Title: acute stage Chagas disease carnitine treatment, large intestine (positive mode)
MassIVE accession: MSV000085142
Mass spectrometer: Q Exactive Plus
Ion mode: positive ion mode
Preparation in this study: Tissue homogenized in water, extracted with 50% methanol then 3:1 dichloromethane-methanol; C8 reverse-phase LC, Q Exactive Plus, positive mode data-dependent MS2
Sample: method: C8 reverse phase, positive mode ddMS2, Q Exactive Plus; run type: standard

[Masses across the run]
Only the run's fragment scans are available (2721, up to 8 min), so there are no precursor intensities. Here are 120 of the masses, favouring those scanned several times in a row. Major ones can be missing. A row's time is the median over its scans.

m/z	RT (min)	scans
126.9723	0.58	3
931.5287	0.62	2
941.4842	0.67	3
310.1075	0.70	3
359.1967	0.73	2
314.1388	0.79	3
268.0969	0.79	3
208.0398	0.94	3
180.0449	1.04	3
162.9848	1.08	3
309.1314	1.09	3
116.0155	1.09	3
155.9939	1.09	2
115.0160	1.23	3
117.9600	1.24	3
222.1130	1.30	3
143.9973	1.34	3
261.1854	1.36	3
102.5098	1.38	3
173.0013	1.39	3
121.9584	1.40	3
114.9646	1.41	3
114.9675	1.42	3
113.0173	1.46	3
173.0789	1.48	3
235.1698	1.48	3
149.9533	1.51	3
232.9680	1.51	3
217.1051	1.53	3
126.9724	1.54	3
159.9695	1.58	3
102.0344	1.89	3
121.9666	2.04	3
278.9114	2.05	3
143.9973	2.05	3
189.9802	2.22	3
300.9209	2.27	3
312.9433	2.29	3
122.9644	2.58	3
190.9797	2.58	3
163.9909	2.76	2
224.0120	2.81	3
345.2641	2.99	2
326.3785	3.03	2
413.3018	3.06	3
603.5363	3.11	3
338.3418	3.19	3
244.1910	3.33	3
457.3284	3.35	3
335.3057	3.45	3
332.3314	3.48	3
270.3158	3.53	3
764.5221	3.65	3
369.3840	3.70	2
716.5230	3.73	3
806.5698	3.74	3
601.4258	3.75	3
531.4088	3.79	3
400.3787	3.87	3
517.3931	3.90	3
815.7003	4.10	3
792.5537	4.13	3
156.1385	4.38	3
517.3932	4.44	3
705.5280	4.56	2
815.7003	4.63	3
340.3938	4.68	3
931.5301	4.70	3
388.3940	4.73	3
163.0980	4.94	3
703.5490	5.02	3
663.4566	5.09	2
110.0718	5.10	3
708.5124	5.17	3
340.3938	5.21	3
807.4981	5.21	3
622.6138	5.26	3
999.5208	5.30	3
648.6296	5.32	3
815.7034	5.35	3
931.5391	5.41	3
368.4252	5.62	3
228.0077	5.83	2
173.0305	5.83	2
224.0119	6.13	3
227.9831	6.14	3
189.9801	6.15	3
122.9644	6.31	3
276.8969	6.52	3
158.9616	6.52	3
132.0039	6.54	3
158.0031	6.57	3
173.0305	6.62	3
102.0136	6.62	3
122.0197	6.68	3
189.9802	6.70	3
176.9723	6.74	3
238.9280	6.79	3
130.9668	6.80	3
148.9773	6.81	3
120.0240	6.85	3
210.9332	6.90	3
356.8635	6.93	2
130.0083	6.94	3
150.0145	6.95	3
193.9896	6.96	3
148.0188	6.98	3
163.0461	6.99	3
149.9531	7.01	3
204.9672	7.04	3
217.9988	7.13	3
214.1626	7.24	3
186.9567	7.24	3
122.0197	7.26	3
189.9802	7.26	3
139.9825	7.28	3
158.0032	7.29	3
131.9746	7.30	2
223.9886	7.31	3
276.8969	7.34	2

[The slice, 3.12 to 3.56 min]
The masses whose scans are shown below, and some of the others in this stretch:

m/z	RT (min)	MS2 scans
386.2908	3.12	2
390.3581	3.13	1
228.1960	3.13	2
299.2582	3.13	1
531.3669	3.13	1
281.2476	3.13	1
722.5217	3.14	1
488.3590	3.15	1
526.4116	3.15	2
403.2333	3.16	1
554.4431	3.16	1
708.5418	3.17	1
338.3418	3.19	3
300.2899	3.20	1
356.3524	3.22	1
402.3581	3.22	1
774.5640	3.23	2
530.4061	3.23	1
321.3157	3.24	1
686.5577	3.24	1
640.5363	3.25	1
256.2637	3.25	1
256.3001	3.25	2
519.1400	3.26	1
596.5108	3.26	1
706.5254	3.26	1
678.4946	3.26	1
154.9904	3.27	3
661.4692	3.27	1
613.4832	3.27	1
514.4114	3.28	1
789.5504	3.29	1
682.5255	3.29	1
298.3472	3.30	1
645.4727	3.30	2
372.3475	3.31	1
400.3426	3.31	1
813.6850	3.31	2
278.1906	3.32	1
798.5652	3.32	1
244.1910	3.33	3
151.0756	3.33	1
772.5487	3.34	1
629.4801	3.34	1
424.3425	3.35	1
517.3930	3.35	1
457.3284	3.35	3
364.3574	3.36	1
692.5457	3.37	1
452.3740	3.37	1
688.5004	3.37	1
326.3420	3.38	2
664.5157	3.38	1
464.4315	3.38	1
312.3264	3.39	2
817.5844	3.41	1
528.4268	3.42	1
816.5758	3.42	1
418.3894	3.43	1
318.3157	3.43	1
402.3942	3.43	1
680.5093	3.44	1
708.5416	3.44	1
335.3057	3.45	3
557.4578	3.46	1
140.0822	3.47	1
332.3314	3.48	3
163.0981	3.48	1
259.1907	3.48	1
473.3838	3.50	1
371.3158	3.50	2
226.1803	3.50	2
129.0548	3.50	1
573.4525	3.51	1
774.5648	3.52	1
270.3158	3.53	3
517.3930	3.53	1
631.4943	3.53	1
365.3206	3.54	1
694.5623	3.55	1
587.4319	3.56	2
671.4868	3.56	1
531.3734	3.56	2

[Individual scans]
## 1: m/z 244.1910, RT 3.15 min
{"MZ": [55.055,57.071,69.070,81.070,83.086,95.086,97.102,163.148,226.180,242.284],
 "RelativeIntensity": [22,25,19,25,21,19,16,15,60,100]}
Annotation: The ion is C13H26NO3+.
Assigned peaks:
  55.055 = C4H7+
  57.071 = C4H9+
  69.070 = C5H9+
  81.070 = C6H9+
  83.086 = C6H11+
  95.086 = C7H11+
  97.102 = C7H13+
  163.148 = C12H19+
  226.180 = C13H24NO2+ loss of H2O

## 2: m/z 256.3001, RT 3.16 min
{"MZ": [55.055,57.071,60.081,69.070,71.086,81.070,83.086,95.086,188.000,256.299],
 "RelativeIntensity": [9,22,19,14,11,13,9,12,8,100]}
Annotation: The ion is C17H38N+.

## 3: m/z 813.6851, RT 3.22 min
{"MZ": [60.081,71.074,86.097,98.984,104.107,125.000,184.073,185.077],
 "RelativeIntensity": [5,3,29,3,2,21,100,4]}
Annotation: Level 3: SM 42:2;O2 | C47H93N2O6P | [M+H]+.
Assigned peaks:
  60.081 = C3H10N+
  86.097 = C5H12N+
  125.000 = C2H6O4P+
  184.073 = C5H15NO4P+

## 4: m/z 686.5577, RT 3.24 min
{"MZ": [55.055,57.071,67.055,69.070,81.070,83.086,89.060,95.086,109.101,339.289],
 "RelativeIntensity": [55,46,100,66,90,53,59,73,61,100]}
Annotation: Candidate ion formulas, none certain: C39H76NO8+, score 0.84. If right, neutral C39H75NO8, [M+H]+. If C39H76NO8+: assigned ions: 339.289 C21H39O3+, 109.101 C8H13+, 95.086 C7H11+, 83.086 C6H11+, 81.070 C6H9+, 69.070 C5H9+, 67.055 C5H7+, 57.071 C4H9+, 55.055 C4H7+.

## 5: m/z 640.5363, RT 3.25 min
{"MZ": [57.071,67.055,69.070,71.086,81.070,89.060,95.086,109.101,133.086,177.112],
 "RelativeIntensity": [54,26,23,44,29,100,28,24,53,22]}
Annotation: Tentatively CCCCCCCCCCCCCCCCCCOCCOCCOCCOCCOCCOCCOCCOCCO or a related isomer (C34H70O9, [M+NH4]+). Likely class: Organooxygen compounds.
Assigned peaks:
  57.071 = C4H9+
  67.055 = C5H7+
  69.070 = C5H9+
  71.086 = C5H11+
  81.070 = C6H9+
  95.086 = C7H11+
  109.101 = C8H13+

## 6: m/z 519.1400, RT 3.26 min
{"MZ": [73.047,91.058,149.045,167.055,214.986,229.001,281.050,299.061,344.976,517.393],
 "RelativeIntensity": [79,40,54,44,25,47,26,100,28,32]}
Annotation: No annotation.

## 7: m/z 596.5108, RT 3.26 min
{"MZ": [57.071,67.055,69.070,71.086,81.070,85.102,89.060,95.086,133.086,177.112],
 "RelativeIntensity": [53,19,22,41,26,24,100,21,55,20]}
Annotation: C32H70NO8+; most likely C32H66O8 as [M+NH4]+. No structure assigned. Likely class: Organooxygen compounds.
Assigned peaks:
  57.071 = C4H9+
  67.055 = C5H7+
  69.070 = C5H9+
  71.086 = C5H11+
  81.070 = C6H9+
  85.102 = C6H13+
  95.086 = C7H11+
Structure candidates for C32H66O8 [M+NH4]+, most likely first:
  CCCCCCCCCCCCCCCCCCOCCOCCOCCOCCOCCOCCOCCO (49%)
  other (51%)

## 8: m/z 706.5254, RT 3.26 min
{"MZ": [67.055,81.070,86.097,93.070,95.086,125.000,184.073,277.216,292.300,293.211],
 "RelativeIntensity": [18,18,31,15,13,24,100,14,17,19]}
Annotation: By mass alone: 95.086 C7H11+, 93.070 C7H9+, 86.097 C5H12N+, 81.070 C6H9+, 67.055 C5H7+.

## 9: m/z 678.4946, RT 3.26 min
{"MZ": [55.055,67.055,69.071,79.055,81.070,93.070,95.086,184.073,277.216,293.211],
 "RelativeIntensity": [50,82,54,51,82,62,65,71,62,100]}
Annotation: Candidate ion formulas, none certain: C39H68NO8+, score 0.85. If right, neutral C39H67NO8, [M+H]+. If C39H68NO8+: assigned ions: 293.211 C18H29O3+, 277.216 C18H29O2+, 95.086 C7H11+, 93.070 C7H9+, 81.070 C6H9+, 79.055 C6H7+, 69.071 C5H9+, 67.055 C5H7+, 55.055 C4H7+.

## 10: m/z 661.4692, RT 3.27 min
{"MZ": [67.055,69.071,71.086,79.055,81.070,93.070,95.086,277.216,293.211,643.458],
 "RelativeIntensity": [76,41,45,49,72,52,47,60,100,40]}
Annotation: Losses from the precursor: H2O to 643.458. By mass alone: 95.086 C7H11+, 93.070 C7H9+, 81.070 C6H9+, 79.055 C6H7+, 71.086 C5H11+, 69.071 C5H9+, 67.055 C5H7+.

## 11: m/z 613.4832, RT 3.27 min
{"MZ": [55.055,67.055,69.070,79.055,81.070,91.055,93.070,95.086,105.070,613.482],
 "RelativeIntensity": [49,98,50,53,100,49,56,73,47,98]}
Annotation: C39H65O5+; most likely C39H64O5 as [M+H]+. No structure assigned.
Assigned peaks:
  55.055 = C4H7+
  67.055 = C5H7+
  69.070 = C5H9+
  79.055 = C6H7+
  81.070 = C6H9+
  91.055 = C7H7+
  93.070 = C7H9+
  95.086 = C7H11+
  105.070 = C8H9+
  613.482 = C39H65O5+ (precursor)

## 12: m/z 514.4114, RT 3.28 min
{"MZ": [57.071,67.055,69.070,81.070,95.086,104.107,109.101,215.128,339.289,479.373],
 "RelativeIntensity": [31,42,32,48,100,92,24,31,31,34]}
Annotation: Ion formula probably C29H56NO6+.
Assigned peaks:
  57.071 = C4H9+
  67.055 = C5H7+
  69.070 = C5H9+
  81.070 = C6H9+
  95.086 = C7H11+
  104.107 = C5H14NO+
  109.101 = C8H13+
  215.128 = C11H19O4+
  339.289 = C21H39O3+
  479.373 = C29H51O5+ loss of H2O + NH3

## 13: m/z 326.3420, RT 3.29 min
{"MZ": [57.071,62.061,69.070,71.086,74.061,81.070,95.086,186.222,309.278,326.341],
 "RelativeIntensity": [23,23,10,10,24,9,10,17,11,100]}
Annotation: Ion formula probably C21H44NO+.
Assigned peaks:
  57.071 = C4H9+
  62.061 = C2H8NO+
  69.070 = C5H9+
  71.086 = C5H11+
  74.061 = C3H8NO+
  81.070 = C6H9+
  95.086 = C7H11+
  186.222 = C12H28N+
  326.341 = C21H44NO+ (precursor)

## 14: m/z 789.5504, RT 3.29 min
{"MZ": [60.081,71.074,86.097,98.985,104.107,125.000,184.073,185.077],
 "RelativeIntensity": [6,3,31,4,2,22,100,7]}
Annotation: By mass alone: 86.097 C5H12N+, 60.081 C3H10N+.

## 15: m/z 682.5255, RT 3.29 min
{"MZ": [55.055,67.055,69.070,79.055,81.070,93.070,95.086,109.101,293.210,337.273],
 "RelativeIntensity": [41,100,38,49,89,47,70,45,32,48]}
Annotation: Ion formula probably C39H72NO8+.
Assigned peaks:
  55.055 = C4H7+
  67.055 = C5H7+
  69.070 = C5H9+
  79.055 = C6H7+
  81.070 = C6H9+
  93.070 = C7H9+
  95.086 = C7H11+
  109.101 = C8H13+
  337.273 = C21H37O3+

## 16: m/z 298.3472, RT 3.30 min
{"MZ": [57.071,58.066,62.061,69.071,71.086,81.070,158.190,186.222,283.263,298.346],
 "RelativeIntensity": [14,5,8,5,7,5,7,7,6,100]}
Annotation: By mass alone: 158.190 C10H24N+, 81.070 C6H9+, 71.086 C5H11+, 69.071 C5H9+, 62.061 C2H8NO+, 58.066 C3H8N+, 57.071 C4H9+.

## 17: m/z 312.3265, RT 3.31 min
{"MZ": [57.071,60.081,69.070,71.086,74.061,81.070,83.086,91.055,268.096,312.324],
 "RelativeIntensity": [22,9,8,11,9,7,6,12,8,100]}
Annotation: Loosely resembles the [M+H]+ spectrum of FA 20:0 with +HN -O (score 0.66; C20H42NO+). Candidate ion formulas, none certain: C20H42NO+, score 0.86. If right, neutral C20H41NO, [M+H]+. If C20H42NO+: peaks explained: 83.086 C6H11+, 81.070 C6H9+, 74.061 C3H8NO+, 71.086 C5H11+, 69.070 C5H9+, 60.081 C3H10N+, 57.071 C4H9+.

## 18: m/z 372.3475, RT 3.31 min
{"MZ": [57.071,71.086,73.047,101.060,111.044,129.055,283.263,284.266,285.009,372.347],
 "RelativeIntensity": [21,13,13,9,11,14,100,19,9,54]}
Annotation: Ion formula probably C22H46NO3+. This spectrum alone may not be enough to confirm it.
Assigned peaks:
  57.071 = C4H9+
  71.086 = C5H11+
  101.060 = C5H9O2+
  111.044 = C6H7O2+
  129.055 = C6H9O3+
  283.263 = C18H35O2+ loss of C4H11NO
  372.347 = C22H46NO3+ (precursor)

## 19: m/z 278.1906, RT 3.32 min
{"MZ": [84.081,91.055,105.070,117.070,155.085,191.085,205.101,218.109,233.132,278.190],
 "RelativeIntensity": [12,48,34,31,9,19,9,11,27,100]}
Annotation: The ion is C20H24N+.
Assigned peaks:
  84.081 = C5H10N+
  91.055 = C7H7+
  105.070 = C8H9+
  117.070 = C9H9+
  155.085 = C12H11+
  191.085 = C15H11+ loss of C5H13N
  205.101 = C16H13+ loss of C4H11N
  218.109 = C17H14+•
  233.132 = C18H17+ loss of C2H7N
  278.190 = C20H24N+ (precursor)

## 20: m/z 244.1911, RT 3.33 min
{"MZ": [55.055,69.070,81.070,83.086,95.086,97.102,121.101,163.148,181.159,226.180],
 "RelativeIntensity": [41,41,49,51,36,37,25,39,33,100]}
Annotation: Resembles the [M+H]+ spectrum of Brassylic acid (O=C(O)CCCCCCCCCCCC(=O)O, m/z 245.1747); the precursor differs by +HN -O. Formula C13H25NO3, [M+H]+. Likely change: O replaced by NH (such as acid to amide). Treat the relationship as a lead only.
Assigned peaks:
  55.055 = C4H7+
  69.070 = C5H9+
  81.070 = C6H9+
  83.086 = C6H11+
  95.086 = C7H11+
  97.102 = C7H13+
  121.101 = C9H13+
  163.148 = C12H19+
  181.159 = C12H21O+ loss of CH5NO2
  226.180 = C13H24NO2+ loss of H2O

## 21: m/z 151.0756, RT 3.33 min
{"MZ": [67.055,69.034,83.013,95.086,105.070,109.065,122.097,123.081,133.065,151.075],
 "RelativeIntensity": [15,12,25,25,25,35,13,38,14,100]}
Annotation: The ion is C9H11O2+.
Assigned peaks:
  67.055 = C5H7+ loss of C4H4O2
  69.034 = C4H5O+ loss of C5H6O
  83.013 = C4H3O2+ loss of C5H8
  95.086 = C7H11+ loss of C2O2
  105.070 = C8H9+ loss of CH2O2
  109.065 = C7H9O+ loss of C2H2O
  123.081 = C8H11O+ loss of CO
  133.065 = C9H9O+ loss of H2O
  151.075 = C9H11O2+ (precursor)

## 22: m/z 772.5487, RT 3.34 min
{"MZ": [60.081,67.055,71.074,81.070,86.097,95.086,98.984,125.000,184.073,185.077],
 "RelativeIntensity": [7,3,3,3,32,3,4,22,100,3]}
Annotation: Probably PC 34:3;O, C42H78NO9P, as [M+H]+.
Assigned peaks:
  60.081 = C3H10N+
  86.097 = C5H12N+
  98.984 = H4O4P+
  125.000 = C2H6O4P+
  184.073 = C5H15NO4P+

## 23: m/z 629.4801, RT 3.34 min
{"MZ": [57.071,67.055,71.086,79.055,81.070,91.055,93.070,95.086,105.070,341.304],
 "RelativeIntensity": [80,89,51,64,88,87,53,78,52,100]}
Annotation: By mass alone: 105.070 C8H9+, 95.086 C7H11+, 93.070 C7H9+, 91.055 C7H7+, 81.070 C6H9+, 79.055 C6H7+, 71.086 C5H11+, 67.055 C5H7+, 57.071 C4H9+. Often a marker: 91.055 (benzyl or tropylium); isomers are possible.

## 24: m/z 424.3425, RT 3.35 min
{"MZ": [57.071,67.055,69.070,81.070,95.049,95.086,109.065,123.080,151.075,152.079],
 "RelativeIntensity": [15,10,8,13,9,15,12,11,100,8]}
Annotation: Formula only (level 4): ion C25H46NO4+; adduct uncertain.
Assigned peaks:
  57.071 = C4H9+
  67.055 = C5H7+
  69.070 = C5H9+
  81.070 = C6H9+
  95.049 = C6H7O+
  95.086 = C7H11+
  109.065 = C7H9O+
  123.080 = C8H11O+
  151.075 = C9H11O2+

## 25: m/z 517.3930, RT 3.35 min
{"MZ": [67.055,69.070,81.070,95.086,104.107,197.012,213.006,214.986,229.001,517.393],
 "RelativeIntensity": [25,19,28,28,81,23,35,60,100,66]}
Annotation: By mass alone: 104.107 C5H14NO+, 95.086 C7H11+, 81.070 C6H9+, 69.070 C5H9+, 67.055 C5H7+. Often a marker: 104.107 (choline); isomers are possible.

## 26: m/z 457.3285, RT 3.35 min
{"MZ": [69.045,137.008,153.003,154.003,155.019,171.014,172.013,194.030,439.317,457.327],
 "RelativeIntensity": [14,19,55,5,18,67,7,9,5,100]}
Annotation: By mass alone: 69.045 C3H5N2+.

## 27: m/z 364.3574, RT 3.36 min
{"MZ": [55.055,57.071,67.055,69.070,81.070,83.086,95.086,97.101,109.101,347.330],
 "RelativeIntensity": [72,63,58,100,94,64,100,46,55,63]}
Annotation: The ion is C24H46NO+.
Assigned peaks:
  55.055 = C4H7+
  57.071 = C4H9+
  67.055 = C5H7+
  69.070 = C5H9+
  81.070 = C6H9+
  83.086 = C6H11+
  95.086 = C7H11+
  97.101 = C7H13+
  109.101 = C8H13+
  347.330 = C24H43O+ loss of NH3

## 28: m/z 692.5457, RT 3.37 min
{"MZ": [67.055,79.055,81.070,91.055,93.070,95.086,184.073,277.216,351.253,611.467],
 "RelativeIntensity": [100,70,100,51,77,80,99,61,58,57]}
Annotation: By mass alone: 95.086 C7H11+, 93.070 C7H9+, 91.055 C7H7+, 81.070 C6H9+, 79.055 C6H7+, 67.055 C5H7+. Often a marker: 91.055 (benzyl or tropylium); isomers are possible.

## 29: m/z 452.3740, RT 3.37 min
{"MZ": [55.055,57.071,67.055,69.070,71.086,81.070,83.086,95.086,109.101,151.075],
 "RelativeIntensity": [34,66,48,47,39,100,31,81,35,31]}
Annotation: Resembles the [M+H-H2O]+ spectrum of MG 18:1 (m/z 339.2894); the precursor differs by +C6H11NO. That gives C27H50NO4+. The scaffold is a hypothesis.
Assigned peaks:
  55.055 = C4H7+
  57.071 = C4H9+
  67.055 = C5H7+
  69.070 = C5H9+
  71.086 = C5H11+
  81.070 = C6H9+
  83.086 = C6H11+
  95.086 = C7H11+
  109.101 = C8H13+

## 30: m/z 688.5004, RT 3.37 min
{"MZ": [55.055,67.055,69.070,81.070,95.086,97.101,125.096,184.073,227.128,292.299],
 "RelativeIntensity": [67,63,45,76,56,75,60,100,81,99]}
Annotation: By mass alone: 125.096 C8H13O+, 97.101 C7H13+, 95.086 C7H11+, 81.070 C6H9+, 69.070 C5H9+, 67.055 C5H7+, 55.055 C4H7+.

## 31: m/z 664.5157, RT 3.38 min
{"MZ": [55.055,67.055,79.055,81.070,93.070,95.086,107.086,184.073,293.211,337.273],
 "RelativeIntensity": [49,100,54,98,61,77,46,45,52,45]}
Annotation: Candidate ion formulas, none certain: C39H70NO7+, score 0.87. If right, neutral C39H69NO7, [M+H]+. If C39H70NO7+: fragment formulas: 293.211 C18H29O3+, 107.086 C8H11+, 95.086 C7H11+, 93.070 C7H9+, 81.070 C6H9+, 79.055 C6H7+, 67.055 C5H7+, 55.055 C4H7+.

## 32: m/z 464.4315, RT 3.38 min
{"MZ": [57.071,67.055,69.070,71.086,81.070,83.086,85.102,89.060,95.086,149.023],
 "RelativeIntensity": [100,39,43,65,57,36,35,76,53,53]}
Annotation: C26H58NO5+; most likely C26H54O5 as [M+NH4]+. No structure assigned.
Assigned peaks:
  57.071 = C4H9+
  67.055 = C5H7+
  69.070 = C5H9+
  71.086 = C5H11+
  81.070 = C6H9+
  83.086 = C6H11+
  85.102 = C6H13+
  95.086 = C7H11+
Structure candidates for C26H54O5 [M+NH4]+, most likely first:
  2-[2-[2-(2-octadecoxyethoxy)ethoxy]ethoxy]ethanol, CCCCCCCCCCCCCCCCCCOCCOCCOCCOCCO (46%)
  other (54%)

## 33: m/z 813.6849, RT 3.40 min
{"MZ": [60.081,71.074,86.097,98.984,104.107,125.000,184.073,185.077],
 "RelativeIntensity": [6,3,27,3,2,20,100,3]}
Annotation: sphingomyelin; SM 42:2;O2; C47H93N2O6P; [M+H]+.
Assigned peaks:
  60.081 = C3H10N+
  86.097 = C5H12N+
  125.000 = C2H6O4P+
  184.073 = C5H15NO4P+

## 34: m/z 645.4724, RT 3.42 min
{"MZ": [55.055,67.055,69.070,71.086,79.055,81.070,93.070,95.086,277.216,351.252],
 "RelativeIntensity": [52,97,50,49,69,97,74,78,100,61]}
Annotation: C39H65O7+; most likely C39H64O7 as [M+H]+. No structure assigned.
Assigned peaks:
  55.055 = C4H7+
  67.055 = C5H7+
  69.070 = C5H9+
  71.086 = C5H11+
  79.055 = C6H7+
  81.070 = C6H9+
  93.070 = C7H9+
  95.086 = C7H11+
  277.216 = C18H29O2+
  351.252 = C21H35O4+

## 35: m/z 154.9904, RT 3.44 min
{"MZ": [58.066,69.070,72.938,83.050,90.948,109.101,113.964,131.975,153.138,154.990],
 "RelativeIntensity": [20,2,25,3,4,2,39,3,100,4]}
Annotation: Unknown.

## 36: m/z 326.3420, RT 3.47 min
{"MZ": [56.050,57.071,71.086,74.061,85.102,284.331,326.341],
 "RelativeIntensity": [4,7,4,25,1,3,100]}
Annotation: C21H44NO+; most likely C21H43NO as [M+H]+. No structure assigned.
Assigned peaks:
  56.050 = C3H6N+
  57.071 = C4H9+
  71.086 = C5H11+
  74.061 = C3H8NO+
  85.102 = C6H13+
  284.331 = C19H42N+ loss of C2H2O
  326.341 = C21H44NO+ (precursor)
Structure candidates for C21H43NO [M+H]+, most likely first:
  N-methyl-N-octadecylacetamide, CCCCCCCCCCCCCCCCCCN(C)C(C)=O (48%)
  other (52%)

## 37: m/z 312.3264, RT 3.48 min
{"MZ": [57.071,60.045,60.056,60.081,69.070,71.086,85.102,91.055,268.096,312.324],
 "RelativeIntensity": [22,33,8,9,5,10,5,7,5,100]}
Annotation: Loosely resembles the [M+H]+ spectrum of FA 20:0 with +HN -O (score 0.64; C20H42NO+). Candidate ion formulas, none certain: C20H42NO+, score 0.83. If right, neutral C20H41NO, [M+H]+. If C20H42NO+: fragment formulas: 85.102 C6H13+, 71.086 C5H11+, 69.070 C5H9+, 60.081 C3H10N+, 60.045 C2H6NO+, 57.071 C4H9+.

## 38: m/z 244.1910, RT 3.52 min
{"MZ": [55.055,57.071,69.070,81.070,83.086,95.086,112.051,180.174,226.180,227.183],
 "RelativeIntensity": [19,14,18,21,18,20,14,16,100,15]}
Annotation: C13H26NO3+; most likely C13H25NO3 as [M+H]+. No structure assigned.
Assigned peaks:
  55.055 = C4H7+
  57.071 = C4H9+
  69.070 = C5H9+
  81.070 = C6H9+
  83.086 = C6H11+
  95.086 = C7H11+
  180.174 = C12H22N+ loss of CH2O2 + H2O
  226.180 = C13H24NO2+ loss of H2O

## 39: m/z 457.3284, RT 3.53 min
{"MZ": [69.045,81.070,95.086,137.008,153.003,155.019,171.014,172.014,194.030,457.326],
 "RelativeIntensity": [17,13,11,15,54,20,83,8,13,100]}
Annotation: By mass alone: 95.086 C7H11+, 81.070 C6H9+, 69.045 C3H5N2+.

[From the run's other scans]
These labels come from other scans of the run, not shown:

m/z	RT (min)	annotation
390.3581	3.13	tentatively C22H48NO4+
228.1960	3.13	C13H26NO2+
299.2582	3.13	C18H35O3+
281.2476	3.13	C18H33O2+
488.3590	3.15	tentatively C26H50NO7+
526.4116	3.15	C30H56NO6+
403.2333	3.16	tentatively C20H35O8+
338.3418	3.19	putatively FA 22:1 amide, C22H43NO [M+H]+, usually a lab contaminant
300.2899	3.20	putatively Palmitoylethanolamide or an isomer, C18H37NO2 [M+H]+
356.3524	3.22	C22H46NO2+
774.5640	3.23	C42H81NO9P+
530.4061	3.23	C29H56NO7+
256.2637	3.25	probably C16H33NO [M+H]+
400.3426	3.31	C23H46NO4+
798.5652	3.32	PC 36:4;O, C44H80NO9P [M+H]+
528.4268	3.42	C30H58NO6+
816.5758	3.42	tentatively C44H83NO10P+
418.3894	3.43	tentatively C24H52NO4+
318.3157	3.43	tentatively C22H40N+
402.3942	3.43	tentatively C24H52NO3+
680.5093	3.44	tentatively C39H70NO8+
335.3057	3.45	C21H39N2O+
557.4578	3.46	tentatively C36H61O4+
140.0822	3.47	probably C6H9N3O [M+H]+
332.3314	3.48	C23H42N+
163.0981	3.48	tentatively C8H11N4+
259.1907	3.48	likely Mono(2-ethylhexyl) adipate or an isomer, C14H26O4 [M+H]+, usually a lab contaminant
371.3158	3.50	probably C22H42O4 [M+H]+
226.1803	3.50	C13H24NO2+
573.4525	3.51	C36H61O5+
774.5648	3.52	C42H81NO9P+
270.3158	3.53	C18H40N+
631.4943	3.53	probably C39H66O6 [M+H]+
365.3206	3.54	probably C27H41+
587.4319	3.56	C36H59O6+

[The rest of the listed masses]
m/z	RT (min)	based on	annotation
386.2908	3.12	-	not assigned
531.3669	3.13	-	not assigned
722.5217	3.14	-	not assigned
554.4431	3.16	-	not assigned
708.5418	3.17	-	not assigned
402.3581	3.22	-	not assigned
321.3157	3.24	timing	probably [M+H-NH3]+ of the molecule that gives 338.3418 (putatively FA 22:1 amide), usually a lab contaminant
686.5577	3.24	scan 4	not assigned
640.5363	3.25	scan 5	tentatively CCCCCCCCCCCCCCCCCCOCCOCCOCCOCCOCCOCCOCCOCCO or an isomer, C34H70O9 [M+NH4]+, usually a lab contaminant
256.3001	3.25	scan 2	probably C17H38N+
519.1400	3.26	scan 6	not assigned
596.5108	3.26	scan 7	probably C32H66O8 [M+NH4]+
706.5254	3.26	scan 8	not assigned
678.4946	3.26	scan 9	not assigned
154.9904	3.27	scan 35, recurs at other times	not assigned (perhaps background, or a peak's tail)
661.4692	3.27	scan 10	not assigned
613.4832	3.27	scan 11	probably C39H64O5 [M+H]+
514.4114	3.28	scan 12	tentatively C29H56NO6+
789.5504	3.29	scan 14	not assigned
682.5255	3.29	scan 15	tentatively C39H72NO8+
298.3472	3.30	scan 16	not assigned
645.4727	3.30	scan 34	probably C39H64O7 [M+H]+
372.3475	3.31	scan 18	tentatively C22H46NO3+
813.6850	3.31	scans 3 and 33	SM 42:2;O2, C47H93N2O6P [M+H]+
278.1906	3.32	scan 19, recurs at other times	C20H24N+ (perhaps background, or a peak's tail)
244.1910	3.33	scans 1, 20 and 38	probably C13H25NO3 [M+H]+
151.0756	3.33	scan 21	C9H11O2+
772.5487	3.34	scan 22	likely PC 34:3;O, C42H78NO9P [M+H]+
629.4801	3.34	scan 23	not assigned
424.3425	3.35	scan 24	C25H46NO4+
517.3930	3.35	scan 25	not assigned
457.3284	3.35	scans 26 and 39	not assigned
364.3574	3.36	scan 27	C24H46NO+
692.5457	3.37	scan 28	not assigned
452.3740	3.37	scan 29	C27H50NO4+
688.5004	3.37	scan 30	not assigned
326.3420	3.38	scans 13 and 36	probably C21H43NO [M+H]+
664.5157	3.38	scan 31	not assigned
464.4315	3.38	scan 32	probably C26H54O5 [M+NH4]+
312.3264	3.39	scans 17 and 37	not assigned
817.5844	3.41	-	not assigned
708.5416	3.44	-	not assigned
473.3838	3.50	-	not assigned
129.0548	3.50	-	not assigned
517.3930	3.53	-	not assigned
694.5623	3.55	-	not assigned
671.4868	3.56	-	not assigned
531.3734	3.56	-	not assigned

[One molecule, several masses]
- At 3.19 min, 2 masses probably come from one molecule, putatively FA 22:1 amide (C22H43NO), usually a lab contaminant: 338.3418 [M+H]+ and 321.3157 [M+H-NH3]+.